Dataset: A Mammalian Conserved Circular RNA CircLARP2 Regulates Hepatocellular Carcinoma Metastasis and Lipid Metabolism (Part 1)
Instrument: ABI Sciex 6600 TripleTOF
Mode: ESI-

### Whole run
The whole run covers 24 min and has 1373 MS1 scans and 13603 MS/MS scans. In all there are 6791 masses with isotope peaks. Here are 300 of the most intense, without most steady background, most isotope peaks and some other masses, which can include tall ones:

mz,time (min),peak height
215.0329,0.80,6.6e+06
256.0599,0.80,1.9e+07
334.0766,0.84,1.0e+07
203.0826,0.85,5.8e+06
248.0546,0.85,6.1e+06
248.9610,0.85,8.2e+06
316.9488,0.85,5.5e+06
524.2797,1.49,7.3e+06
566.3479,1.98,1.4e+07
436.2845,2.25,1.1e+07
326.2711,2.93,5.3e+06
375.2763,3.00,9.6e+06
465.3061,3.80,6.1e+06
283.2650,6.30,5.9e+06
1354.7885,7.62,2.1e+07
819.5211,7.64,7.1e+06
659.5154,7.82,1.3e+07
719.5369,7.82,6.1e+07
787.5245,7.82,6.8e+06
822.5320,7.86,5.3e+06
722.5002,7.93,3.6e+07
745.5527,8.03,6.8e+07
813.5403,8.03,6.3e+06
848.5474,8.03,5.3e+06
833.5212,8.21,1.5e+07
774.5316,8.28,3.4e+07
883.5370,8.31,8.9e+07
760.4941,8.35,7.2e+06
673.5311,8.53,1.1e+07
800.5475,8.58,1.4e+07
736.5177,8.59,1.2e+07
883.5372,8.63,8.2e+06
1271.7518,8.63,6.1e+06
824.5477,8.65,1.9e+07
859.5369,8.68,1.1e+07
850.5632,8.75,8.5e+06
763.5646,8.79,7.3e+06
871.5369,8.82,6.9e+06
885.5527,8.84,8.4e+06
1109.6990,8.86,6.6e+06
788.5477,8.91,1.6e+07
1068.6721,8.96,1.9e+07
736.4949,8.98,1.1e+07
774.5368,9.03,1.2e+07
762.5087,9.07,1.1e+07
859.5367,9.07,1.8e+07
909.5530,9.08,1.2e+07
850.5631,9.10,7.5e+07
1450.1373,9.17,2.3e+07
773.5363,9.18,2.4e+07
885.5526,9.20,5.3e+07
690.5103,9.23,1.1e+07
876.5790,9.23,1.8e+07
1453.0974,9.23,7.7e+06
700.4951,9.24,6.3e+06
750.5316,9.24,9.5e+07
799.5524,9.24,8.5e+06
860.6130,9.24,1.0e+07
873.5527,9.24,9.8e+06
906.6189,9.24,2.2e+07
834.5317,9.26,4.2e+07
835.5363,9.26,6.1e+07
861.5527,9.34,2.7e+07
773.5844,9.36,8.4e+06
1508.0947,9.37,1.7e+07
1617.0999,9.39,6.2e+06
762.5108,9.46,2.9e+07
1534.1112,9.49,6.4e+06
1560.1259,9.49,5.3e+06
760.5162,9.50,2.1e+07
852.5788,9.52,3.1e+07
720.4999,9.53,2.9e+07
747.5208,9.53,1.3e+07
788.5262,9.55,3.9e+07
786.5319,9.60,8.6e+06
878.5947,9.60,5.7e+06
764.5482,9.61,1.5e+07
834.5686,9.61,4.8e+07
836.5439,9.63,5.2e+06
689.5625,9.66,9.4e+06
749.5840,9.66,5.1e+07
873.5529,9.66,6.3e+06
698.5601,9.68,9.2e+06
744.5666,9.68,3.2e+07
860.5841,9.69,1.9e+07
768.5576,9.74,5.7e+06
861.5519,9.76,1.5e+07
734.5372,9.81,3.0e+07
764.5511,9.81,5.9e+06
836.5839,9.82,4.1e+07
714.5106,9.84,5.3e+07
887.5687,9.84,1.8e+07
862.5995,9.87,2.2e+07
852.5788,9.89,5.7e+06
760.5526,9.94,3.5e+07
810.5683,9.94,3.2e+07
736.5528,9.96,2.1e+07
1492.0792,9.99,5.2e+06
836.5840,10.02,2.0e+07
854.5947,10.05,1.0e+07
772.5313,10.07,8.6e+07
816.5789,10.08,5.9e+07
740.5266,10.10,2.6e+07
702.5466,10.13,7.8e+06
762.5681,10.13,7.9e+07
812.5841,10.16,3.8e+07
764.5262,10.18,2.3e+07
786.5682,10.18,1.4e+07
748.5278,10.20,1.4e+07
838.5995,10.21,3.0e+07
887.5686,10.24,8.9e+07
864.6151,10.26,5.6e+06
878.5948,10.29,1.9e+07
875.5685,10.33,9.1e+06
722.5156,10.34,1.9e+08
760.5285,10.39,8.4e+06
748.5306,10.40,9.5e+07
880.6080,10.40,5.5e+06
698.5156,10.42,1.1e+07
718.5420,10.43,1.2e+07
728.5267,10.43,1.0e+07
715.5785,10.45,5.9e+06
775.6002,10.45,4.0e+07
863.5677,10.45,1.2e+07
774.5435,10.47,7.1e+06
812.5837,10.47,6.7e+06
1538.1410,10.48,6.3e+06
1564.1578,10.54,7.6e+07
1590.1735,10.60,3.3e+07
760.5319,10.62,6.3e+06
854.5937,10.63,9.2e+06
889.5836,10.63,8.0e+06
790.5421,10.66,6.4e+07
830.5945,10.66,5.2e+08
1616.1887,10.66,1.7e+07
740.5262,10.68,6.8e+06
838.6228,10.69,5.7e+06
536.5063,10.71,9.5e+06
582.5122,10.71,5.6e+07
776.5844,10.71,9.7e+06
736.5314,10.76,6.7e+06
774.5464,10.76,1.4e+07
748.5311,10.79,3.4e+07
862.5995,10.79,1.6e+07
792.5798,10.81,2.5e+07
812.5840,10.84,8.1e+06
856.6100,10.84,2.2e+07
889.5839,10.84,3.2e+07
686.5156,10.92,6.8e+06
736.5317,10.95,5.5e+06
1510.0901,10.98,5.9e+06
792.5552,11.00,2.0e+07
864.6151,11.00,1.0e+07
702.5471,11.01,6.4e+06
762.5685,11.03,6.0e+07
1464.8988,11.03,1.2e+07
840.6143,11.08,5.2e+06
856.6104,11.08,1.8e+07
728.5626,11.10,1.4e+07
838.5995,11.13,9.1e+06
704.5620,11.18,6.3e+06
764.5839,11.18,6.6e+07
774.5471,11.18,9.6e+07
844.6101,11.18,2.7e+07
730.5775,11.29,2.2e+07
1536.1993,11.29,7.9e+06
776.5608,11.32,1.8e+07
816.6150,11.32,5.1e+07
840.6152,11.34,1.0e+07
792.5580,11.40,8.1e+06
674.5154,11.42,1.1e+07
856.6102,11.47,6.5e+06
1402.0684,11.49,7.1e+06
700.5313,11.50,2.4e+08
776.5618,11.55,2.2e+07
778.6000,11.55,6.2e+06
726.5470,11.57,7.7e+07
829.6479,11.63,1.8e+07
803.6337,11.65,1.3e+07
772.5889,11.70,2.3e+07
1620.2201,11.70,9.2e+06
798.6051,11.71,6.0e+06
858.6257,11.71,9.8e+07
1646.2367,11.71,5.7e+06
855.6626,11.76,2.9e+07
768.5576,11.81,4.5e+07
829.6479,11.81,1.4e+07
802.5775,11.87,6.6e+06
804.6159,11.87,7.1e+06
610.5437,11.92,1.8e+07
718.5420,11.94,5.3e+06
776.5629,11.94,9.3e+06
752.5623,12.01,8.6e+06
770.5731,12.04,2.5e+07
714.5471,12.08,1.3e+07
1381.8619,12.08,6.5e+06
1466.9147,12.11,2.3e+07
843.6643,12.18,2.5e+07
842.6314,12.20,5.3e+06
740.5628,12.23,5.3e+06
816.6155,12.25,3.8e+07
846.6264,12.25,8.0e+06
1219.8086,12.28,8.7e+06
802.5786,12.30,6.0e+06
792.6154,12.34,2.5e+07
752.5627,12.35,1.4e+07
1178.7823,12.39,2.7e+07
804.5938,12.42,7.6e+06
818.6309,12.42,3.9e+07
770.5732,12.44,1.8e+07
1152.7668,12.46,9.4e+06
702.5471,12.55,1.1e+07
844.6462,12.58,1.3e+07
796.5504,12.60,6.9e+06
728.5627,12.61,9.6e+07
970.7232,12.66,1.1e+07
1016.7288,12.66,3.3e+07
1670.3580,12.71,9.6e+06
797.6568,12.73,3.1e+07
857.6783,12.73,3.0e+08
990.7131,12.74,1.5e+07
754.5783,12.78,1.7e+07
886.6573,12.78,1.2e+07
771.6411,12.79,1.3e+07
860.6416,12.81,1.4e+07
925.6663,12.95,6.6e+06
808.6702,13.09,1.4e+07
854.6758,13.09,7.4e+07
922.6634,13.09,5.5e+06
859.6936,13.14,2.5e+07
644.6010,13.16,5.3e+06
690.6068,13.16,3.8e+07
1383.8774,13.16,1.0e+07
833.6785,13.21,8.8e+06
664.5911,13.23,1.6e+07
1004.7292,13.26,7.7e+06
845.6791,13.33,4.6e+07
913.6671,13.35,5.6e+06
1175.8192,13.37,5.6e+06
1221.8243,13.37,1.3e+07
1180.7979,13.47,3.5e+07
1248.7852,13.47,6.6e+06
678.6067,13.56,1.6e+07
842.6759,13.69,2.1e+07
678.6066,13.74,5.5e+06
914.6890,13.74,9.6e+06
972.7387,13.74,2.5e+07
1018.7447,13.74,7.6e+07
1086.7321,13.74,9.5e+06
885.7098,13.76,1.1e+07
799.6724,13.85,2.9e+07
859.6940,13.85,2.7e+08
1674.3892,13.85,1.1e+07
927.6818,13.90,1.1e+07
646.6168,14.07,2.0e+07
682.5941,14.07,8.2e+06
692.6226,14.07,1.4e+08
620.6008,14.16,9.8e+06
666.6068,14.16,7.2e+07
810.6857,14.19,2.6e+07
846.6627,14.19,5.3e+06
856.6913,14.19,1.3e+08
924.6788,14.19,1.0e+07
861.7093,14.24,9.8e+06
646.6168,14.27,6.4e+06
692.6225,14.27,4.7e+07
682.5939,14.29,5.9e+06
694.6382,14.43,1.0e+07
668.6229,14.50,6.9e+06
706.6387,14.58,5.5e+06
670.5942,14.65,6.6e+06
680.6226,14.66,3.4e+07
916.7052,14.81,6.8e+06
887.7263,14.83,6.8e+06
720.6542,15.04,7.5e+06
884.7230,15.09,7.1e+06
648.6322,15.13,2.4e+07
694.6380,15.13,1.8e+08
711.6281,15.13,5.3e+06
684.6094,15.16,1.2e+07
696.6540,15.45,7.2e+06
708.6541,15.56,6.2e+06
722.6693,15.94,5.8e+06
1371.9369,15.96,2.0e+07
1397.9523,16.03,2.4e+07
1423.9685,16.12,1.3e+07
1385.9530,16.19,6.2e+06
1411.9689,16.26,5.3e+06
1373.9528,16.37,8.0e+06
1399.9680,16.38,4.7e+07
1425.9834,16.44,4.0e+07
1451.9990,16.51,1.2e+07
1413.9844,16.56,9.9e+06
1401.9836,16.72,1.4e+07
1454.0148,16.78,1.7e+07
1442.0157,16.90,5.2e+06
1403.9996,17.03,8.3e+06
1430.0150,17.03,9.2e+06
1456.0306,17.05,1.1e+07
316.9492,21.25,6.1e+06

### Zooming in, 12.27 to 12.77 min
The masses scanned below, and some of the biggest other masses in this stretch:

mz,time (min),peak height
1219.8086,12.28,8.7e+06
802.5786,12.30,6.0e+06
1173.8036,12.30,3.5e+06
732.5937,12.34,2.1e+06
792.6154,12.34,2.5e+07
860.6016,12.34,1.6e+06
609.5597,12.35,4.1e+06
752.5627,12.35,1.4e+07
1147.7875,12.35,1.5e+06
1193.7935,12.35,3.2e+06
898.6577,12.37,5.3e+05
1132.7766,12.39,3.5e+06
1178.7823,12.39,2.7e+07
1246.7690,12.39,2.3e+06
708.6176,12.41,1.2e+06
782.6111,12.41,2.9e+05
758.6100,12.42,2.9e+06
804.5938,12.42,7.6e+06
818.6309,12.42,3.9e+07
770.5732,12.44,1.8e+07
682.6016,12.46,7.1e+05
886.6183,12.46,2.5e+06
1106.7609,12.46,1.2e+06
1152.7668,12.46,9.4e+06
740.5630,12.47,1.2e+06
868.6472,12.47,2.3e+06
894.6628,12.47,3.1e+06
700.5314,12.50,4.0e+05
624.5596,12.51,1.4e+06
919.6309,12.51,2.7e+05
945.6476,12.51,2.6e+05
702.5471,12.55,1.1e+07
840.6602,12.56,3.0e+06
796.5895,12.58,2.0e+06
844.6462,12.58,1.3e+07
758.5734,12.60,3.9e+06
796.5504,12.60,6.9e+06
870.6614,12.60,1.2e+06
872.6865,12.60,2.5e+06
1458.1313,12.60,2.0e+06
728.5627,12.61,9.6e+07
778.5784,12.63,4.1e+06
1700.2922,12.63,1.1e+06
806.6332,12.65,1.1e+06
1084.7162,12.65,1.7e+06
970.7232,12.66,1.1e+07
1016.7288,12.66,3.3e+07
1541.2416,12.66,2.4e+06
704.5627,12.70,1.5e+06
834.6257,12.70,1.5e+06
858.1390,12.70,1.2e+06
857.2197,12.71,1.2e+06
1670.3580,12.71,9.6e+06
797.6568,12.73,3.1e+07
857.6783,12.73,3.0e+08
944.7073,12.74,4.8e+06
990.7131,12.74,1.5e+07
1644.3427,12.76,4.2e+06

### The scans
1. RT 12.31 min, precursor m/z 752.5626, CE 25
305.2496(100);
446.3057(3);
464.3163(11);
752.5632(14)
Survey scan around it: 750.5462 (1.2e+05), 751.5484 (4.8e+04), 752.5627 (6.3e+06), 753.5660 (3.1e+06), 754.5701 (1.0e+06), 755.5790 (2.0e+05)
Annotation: Composition C43H79NO7P-; not identified further. Confidence 1.00.

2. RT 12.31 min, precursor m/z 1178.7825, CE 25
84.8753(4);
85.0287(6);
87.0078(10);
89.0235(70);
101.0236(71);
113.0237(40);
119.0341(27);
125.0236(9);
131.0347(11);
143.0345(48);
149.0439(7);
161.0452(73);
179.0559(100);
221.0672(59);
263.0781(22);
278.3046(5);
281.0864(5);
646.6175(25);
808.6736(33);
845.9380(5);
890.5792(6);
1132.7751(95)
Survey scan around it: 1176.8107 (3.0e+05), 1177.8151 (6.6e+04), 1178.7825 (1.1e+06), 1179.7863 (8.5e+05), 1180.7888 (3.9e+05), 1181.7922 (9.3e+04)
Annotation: Composition C61H112NO20-; not identified further. Confidence 0.98.

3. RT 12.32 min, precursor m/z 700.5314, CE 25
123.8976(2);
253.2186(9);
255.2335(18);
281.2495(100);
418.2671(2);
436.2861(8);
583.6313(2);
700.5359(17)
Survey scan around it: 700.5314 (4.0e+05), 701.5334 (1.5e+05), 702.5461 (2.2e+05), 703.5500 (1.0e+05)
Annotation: C39H75NO7P-; most likely C39H76NO7P as [M-H]-. No structure assigned. Confidence 0.99. Class: Glycerophospholipids.

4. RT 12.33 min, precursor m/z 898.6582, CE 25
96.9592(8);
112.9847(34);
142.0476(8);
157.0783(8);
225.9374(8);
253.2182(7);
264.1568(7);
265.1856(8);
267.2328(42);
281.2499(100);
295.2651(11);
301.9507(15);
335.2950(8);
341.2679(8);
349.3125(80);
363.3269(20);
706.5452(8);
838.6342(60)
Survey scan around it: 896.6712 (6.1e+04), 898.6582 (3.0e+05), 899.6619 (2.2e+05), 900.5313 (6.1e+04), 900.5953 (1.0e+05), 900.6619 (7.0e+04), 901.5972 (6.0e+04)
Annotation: Level 3: PC 18:1_23:2 | C49H92NO8P | [M+HCOO]-.

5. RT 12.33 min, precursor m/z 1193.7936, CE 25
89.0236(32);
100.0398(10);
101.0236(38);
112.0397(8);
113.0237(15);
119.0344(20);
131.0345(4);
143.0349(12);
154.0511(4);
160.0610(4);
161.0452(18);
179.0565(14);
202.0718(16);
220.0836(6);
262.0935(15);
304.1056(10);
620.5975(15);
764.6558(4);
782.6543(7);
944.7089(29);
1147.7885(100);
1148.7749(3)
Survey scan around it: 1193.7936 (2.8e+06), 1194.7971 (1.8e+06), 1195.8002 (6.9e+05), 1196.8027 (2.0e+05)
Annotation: Fragment formulas: 1147.7885 C60H111N2O18-, 944.7089 C52H98NO13-, 161.0452 C6H9O5-, 119.0344 C4H7O4-. Composition C61H113N2O20-; not identified further. Confidence 0.97.

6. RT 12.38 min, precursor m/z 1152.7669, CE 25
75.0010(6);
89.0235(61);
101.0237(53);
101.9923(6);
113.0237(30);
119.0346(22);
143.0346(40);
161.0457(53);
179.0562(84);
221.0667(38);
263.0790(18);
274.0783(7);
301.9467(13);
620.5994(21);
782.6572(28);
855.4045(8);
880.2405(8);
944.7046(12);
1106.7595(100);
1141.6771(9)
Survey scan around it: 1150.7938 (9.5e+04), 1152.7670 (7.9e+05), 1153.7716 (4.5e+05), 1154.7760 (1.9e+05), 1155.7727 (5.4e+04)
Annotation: Fragments: 1106.7595 C58H108NO18-, 221.0667 C8H13O7-, 179.0562 C6H11O6-, 161.0457 C6H9O5-, 143.0346 C6H7O4-, 101.0237 C4H5O3-. Composition C59H110NO20-; not identified further. Confidence 0.98. Class: Sphingolipids.

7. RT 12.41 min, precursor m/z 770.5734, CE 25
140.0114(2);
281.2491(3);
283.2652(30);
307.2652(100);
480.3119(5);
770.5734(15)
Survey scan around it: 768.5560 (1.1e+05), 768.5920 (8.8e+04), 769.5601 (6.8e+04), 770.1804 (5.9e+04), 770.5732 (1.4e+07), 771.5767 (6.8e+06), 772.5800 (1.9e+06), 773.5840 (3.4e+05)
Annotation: Assigned product ions: 480.3119 C23H47NO7P-, 307.2652 C20H35O2-, 283.2652 C18H35O2-. Fragments are those of a phosphatidylethanolamine. Mass fits PE 18:0_20:2, C43H82NO8P, as [M-H]-.

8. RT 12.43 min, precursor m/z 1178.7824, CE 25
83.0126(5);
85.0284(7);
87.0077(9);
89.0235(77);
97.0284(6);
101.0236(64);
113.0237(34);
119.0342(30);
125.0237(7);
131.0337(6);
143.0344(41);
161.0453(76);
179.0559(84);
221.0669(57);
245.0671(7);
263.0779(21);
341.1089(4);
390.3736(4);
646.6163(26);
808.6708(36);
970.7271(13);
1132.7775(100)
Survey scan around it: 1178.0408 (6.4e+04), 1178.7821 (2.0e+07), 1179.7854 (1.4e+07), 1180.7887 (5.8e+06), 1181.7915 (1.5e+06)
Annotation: Fragment formulas: 1132.7775 C60H110NO18-, 179.0559 C6H11O6-. Composition C61H112NO20-; not identified further. Confidence 0.98.

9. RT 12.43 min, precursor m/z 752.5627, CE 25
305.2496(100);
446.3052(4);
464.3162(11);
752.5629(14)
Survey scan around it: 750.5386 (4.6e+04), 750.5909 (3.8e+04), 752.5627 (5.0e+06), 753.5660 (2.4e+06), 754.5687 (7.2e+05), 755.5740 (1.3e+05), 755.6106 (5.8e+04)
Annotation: Assigned product ions: 464.3162 C23H47NO6P-, 305.2496 C20H33O2-. C43H79NO7P-; most likely C43H80NO7P as [M-H]-. No structure assigned. Confidence 1.00.

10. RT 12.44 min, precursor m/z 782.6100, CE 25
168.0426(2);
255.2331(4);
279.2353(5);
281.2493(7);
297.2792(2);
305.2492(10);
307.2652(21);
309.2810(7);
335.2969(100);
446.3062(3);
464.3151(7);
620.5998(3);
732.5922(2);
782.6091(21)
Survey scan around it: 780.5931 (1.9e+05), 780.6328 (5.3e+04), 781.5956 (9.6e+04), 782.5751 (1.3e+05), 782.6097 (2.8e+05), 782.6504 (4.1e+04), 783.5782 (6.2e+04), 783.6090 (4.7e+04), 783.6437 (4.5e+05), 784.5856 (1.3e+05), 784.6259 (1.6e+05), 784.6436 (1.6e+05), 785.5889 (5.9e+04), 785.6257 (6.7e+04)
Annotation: Assigned product ions: 464.3151 C23H47NO6P-, 335.2969 C22H39O2-, 307.2652 C20H35O2-, 305.2492 C20H33O2-. C45H85NO7P-; most likely C45H86NO7P as [M-H]-. No structure assigned. Confidence 0.95. Class: Glycerophospholipids.

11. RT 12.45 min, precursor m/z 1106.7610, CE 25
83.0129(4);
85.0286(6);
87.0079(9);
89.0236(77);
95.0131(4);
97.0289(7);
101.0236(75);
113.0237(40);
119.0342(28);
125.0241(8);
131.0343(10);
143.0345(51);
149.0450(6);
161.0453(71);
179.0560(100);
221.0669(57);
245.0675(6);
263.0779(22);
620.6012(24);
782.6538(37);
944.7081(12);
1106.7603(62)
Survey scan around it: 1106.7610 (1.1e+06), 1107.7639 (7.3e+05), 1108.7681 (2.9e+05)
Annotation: Appears at about the same time as scan 6, which has this ion among its fragments, so it may be a piece broken off in the ion source. Going by this scan only: Precursor loses C6H10O5 to 944.7081, C12H20O10 to 782.6538. [M-H]- of C58H109NO18; a weak lead is CCCCCCCCCCCCCC=CC(O)C(COC1OC(COC2OC(CO)C(OC3OC(CO)C(O)C(O)C3O)C(O)C2O)C(O)C(O)C1O)NC(=O)CCCCCCCCCCCCCCCCCCCCC or something close to it. Confidence 0.52.

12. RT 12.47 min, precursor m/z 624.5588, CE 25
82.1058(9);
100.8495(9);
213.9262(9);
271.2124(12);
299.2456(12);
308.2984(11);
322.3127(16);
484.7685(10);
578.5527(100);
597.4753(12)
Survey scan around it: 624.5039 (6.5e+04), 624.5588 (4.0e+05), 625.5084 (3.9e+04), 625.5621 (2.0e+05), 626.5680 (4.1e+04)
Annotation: Fragment formulas: 578.5527 C37H72NO3-, 322.3127 C21H40NO-. Composition C38H74NO5-; not identified further. Confidence 0.93. Class: Sphingolipids.

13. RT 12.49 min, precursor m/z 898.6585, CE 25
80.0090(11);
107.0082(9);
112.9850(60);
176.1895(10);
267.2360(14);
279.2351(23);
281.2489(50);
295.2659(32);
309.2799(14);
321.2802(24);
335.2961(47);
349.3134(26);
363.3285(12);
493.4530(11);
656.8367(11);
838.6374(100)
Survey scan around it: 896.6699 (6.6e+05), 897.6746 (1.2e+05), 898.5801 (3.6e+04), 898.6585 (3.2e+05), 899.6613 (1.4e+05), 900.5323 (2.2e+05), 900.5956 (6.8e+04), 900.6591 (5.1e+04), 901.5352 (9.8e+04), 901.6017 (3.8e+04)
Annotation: Assigned product ions: 838.6374 C48H89NO8P-, 281.2489 C18H33O2-. PC 41:3, C49H92NO8P, [M+HCOO]-; phosphatidylcholine by its class-specific fragments. Sum composition; the individual chains are not resolved.

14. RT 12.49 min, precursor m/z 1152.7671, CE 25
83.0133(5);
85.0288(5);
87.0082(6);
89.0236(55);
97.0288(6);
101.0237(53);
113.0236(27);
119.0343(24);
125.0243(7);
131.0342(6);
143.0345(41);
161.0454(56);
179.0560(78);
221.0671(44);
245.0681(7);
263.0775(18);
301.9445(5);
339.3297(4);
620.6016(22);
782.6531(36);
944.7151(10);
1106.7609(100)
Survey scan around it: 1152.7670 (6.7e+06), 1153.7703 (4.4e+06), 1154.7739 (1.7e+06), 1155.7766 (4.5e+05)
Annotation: Comes out with scan 11, and together they fit one molecule, C58H109NO18, as [M-H]- there and [M+HCOO]- here. The ion is then C59H110NO20-.

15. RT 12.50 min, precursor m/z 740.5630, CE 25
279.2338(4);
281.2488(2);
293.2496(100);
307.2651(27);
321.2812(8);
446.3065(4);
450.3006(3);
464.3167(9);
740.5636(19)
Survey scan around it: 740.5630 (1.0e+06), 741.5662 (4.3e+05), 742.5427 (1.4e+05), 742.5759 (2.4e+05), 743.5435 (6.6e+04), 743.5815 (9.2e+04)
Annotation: Assigned product ions: 307.2651 C20H35O2-, 293.2496 C19H33O2-. C42H79NO7P-; most likely C42H80NO7P as [M-H]-. No structure assigned. Confidence 0.98.

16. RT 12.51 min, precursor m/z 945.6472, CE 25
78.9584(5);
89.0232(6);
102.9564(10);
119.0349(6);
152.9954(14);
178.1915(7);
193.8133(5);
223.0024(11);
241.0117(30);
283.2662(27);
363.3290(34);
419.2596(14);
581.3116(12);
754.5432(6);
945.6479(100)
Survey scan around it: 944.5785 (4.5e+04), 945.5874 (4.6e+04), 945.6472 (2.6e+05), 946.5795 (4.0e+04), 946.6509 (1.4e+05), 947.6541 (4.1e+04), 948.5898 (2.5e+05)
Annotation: Assigned ions: 241.0117 C6H10O8P-, 152.9954 C3H6O5P-. Lipid: PI 18:0_24:2 (C51H95O13P, [M-H]-). Chain lengths come from the fragments; sn-positions and double-bond positions are open.

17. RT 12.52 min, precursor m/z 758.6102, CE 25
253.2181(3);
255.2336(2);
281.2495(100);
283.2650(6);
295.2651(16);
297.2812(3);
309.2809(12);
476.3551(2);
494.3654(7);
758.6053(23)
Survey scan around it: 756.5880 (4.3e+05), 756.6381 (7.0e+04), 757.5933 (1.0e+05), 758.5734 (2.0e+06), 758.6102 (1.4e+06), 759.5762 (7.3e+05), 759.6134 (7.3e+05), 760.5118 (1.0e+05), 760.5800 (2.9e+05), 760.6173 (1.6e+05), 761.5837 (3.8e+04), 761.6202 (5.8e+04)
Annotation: Peaks explained: 309.2809 C20H37O2-, 295.2651 C19H35O2-, 283.2650 C18H35O2-, 281.2495 C18H33O2-. Composition C43H85NO7P-; not identified further. Confidence 0.99.

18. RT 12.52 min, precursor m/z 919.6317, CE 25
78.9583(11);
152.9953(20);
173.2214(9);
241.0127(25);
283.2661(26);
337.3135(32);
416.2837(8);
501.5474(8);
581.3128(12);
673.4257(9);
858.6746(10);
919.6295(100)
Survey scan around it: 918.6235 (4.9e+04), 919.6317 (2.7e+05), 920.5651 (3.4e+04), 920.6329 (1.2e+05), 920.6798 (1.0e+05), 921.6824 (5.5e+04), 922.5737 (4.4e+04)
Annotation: Peaks explained: 581.3128 C27H50O11P-, 241.0127 C6H10O8P-, 152.9953 C3H6O5P-, 78.9583 O3P-. Level 3: PI 18:0_22:1 | C49H93O13P | [M-H]-.

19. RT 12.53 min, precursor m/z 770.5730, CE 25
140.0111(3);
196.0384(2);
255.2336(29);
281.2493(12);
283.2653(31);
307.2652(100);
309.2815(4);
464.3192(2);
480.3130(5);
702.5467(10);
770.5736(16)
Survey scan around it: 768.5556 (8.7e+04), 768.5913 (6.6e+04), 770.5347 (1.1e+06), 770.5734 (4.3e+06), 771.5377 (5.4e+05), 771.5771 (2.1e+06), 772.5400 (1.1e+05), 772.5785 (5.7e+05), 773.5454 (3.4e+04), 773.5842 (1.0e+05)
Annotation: Assigned product ions: 307.2652 C20H35O2-, 283.2653 C18H35O2-, 255.2336 C16H31O2-. [M-H]- of PE 18:0_20:2, C43H82NO8P (rule-based lipid annotation).

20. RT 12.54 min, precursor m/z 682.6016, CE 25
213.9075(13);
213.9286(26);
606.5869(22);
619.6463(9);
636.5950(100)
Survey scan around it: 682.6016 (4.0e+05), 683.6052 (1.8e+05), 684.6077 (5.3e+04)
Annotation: Composition C41H80NO6-; not identified further. Confidence 0.98.

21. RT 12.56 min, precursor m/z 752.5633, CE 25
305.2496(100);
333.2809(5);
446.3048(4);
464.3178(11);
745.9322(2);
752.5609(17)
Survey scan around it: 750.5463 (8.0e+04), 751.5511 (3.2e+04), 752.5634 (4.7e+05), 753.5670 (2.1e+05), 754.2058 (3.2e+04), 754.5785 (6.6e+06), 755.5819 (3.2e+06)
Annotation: Assigned ions: 333.2809 C22H37O2-, 305.2496 C20H33O2-. C43H79NO7P-; most likely C43H80NO7P as [M-H]-. No structure assigned. Confidence 1.00. Class: Glycerophospholipids.

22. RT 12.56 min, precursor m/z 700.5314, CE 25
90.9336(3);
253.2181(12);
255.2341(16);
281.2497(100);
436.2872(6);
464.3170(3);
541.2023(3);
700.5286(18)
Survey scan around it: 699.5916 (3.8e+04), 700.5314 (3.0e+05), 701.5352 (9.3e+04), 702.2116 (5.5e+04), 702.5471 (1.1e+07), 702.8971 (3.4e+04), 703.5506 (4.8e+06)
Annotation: Assigned ions: 281.2497 C18H33O2-, 255.2341 C16H31O2-, 253.2181 C16H29O2-. C39H75NO7P-; most likely C39H76NO7P as [M-H]-. No structure assigned. Confidence 0.98. Class: Glycerophospholipids.

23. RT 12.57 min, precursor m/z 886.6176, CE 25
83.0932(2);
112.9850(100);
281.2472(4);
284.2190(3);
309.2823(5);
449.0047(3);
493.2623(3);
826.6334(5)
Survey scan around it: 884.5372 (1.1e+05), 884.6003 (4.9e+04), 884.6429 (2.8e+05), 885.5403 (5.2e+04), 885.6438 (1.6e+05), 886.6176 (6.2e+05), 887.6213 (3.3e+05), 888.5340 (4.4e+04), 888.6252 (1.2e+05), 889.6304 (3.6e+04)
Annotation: Composition C46H90NNaO11P-; not identified further. This ion alone may not settle the call. Confidence 0.93.

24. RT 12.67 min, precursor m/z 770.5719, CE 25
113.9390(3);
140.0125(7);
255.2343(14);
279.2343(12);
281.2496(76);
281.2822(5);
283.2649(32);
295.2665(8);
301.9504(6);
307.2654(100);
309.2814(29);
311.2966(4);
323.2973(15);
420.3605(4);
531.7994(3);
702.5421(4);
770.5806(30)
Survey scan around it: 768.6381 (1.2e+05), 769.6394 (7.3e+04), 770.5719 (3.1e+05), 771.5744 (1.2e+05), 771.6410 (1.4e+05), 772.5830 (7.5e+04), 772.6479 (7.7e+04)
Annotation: Fragments: 307.2654 C20H35O2-, 283.2649 C18H35O2-, 281.2496 C18H33O2-. phosphatidylethanolamine; PE 38:2; C43H82NO8P; [M-H]-.

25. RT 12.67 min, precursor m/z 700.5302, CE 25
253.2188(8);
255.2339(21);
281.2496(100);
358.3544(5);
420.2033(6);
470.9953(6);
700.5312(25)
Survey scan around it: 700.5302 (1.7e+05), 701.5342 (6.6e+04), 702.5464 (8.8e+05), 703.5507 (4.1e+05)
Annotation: Assigned ions: 281.2496 C18H33O2-, 255.2339 C16H31O2-, 253.2188 C16H29O2-. C39H75NO7P-; most likely C39H76NO7P as [M-H]-. No structure assigned. Confidence 0.97.

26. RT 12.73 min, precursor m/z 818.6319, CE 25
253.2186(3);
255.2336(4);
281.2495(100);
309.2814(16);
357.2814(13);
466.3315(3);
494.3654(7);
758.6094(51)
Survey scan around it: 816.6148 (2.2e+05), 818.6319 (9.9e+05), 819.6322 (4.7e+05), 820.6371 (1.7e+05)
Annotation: Precursor loses C2H4O2 to 758.6094. Assigned ions: 758.6094 C43H85NO7P-, 309.2814 C20H37O2-, 281.2495 C18H33O2-. A weak lead: PC O-36:1, C44H88NO7P, [M+HCOO]-. Confidence 0.61.

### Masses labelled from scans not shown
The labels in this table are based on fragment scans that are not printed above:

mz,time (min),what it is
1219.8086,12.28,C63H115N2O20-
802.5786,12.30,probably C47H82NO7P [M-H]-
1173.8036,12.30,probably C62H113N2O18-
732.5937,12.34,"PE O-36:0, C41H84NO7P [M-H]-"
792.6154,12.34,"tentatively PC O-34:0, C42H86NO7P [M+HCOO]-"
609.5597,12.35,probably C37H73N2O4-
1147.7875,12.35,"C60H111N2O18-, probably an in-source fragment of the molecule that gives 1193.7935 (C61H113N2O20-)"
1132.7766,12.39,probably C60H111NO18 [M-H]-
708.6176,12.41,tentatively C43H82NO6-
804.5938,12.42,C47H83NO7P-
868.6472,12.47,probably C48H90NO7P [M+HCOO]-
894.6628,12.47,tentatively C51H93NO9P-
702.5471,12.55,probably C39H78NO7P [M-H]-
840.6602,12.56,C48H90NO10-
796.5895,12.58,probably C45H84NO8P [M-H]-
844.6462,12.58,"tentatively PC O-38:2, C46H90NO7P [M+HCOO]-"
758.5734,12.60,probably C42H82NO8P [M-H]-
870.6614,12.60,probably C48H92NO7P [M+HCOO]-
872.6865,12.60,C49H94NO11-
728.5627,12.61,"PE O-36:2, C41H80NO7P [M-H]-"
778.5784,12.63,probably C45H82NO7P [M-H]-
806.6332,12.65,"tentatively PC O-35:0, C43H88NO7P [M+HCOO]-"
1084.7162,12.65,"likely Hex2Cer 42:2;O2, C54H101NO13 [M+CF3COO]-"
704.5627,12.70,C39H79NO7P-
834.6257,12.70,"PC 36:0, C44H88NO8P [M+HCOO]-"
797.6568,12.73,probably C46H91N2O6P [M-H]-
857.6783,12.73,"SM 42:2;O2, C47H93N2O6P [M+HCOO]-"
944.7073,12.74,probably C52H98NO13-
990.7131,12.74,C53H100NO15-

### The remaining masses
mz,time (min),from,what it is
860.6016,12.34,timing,probably [M+HCOO+HCOONa]- of the molecule that gives 792.6154 (tentatively PC O-34:0)
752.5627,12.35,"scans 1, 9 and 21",probably C43H80NO7P [M-H]-
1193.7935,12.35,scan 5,C61H113N2O20-
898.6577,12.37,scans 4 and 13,"PC 18:1_23:2, C49H92NO8P [M+HCOO]-"
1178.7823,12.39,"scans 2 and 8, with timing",probably [M+HCOO]- of the molecule that gives 1132.7766 (C60H111NO18)
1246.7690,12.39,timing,probably [M+CF3COO]- of the molecule that gives 1132.7766 (C60H111NO18)
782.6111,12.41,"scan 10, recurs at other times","probably C45H86NO7P [M-H]- (perhaps background, or a peak's tail)"
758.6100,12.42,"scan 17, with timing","C43H85NO7P-, probably an in-source fragment of the molecule that gives 818.6309 (tentatively PC O-36:1)"
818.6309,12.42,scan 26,"tentatively PC O-36:1, C44H88NO7P [M+HCOO]-"
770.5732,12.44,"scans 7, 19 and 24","PE 18:0_20:2, C43H82NO8P [M-H]-"
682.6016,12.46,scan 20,C41H80NO6-
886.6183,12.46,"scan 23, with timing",probably [M+HCOO+HCOONa]- of the molecule that gives 818.6309 (tentatively PC O-36:1)
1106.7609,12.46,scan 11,"tentatively CCCCCCCCCCCCCC=CC(O)C(COC1OC(COC2OC(CO)C(OC3OC(CO)C(O)C(O)C3O)C(O)C2O)C(O)C(O)C1O)NC(=O)CCCCCCCCCCCCCCCCCCCCC or an isomer, C58H109NO18 [M-H]-"
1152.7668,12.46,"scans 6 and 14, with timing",probably [M+HCOO]- of the molecule that gives 1106.7609 (C58H109NO18)
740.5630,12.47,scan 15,probably C42H80NO7P [M-H]-
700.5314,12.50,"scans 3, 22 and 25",probably C39H76NO7P [M-H]-
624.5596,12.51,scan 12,C38H74NO5-
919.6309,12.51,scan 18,"PI 18:0_22:1, C49H93O13P [M-H]-"
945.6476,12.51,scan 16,"PI 18:0_24:2, C51H95O13P [M-H]-"
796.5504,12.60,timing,probably [M-H+HCOONa]- of the molecule that gives 728.5627 (PE O-36:2)
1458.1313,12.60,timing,probably [2M-H]- of the molecule that gives 728.5627 (PE O-36:2)
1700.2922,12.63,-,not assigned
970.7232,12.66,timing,probably [M-H]- of the molecule that gives 1084.7162 (likely Hex2Cer 42:2;O2)
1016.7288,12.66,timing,probably [M+HCOO]- of the molecule that gives 1084.7162 (likely Hex2Cer 42:2;O2)
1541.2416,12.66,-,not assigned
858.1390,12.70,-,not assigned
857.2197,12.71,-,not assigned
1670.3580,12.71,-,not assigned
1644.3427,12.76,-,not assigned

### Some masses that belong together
- At 12.34 min, 2 masses probably come from one molecule, tentatively PC O-34:0 (C42H86NO7P): 792.6154 [M+HCOO]- and 860.6016 [M+HCOO+HCOONa]-.
- At 12.39 min, 3 masses probably come from one molecule, C60H111NO18: 1132.7766 [M-H]-, 1178.7823 [M+HCOO]- and 1246.7690 [M+CF3COO]-.
- At 12.42 min, 3 masses probably come from one molecule, tentatively PC O-36:1 (C44H88NO7P): 818.6309 [M+HCOO]-, 886.6183 [M+HCOO+HCOONa]- and 758.6100 fragment.
- At 12.46 min, 2 masses probably come from one molecule, tentatively CCCCCCCCCCCCCC=CC(O)C(COC1OC(COC2OC(CO)C(OC3OC(CO)C(O)C(O)C3O)C(O)C2O)C(O)C(O)C1O)NC(=O)CCCCCCCCCCCCCCCCCCCCC or an isomer (C58H109NO18): 1106.7609 [M-H]- and 1152.7668 [M+HCOO]-.
- At 12.61 min, 3 masses probably come from one molecule, PE O-36:2 (C41H80NO7P): 728.5627 [M-H]-, 796.5504 [M-H+HCOONa]- and 1458.1313 [2M-H]-.
- At 12.65 min, 3 masses probably come from one molecule, likely Hex2Cer 42:2;O2 (C54H101NO13): 1084.7162 [M+CF3COO]-, 970.7232 [M-H]- and 1016.7288 [M+HCOO]-.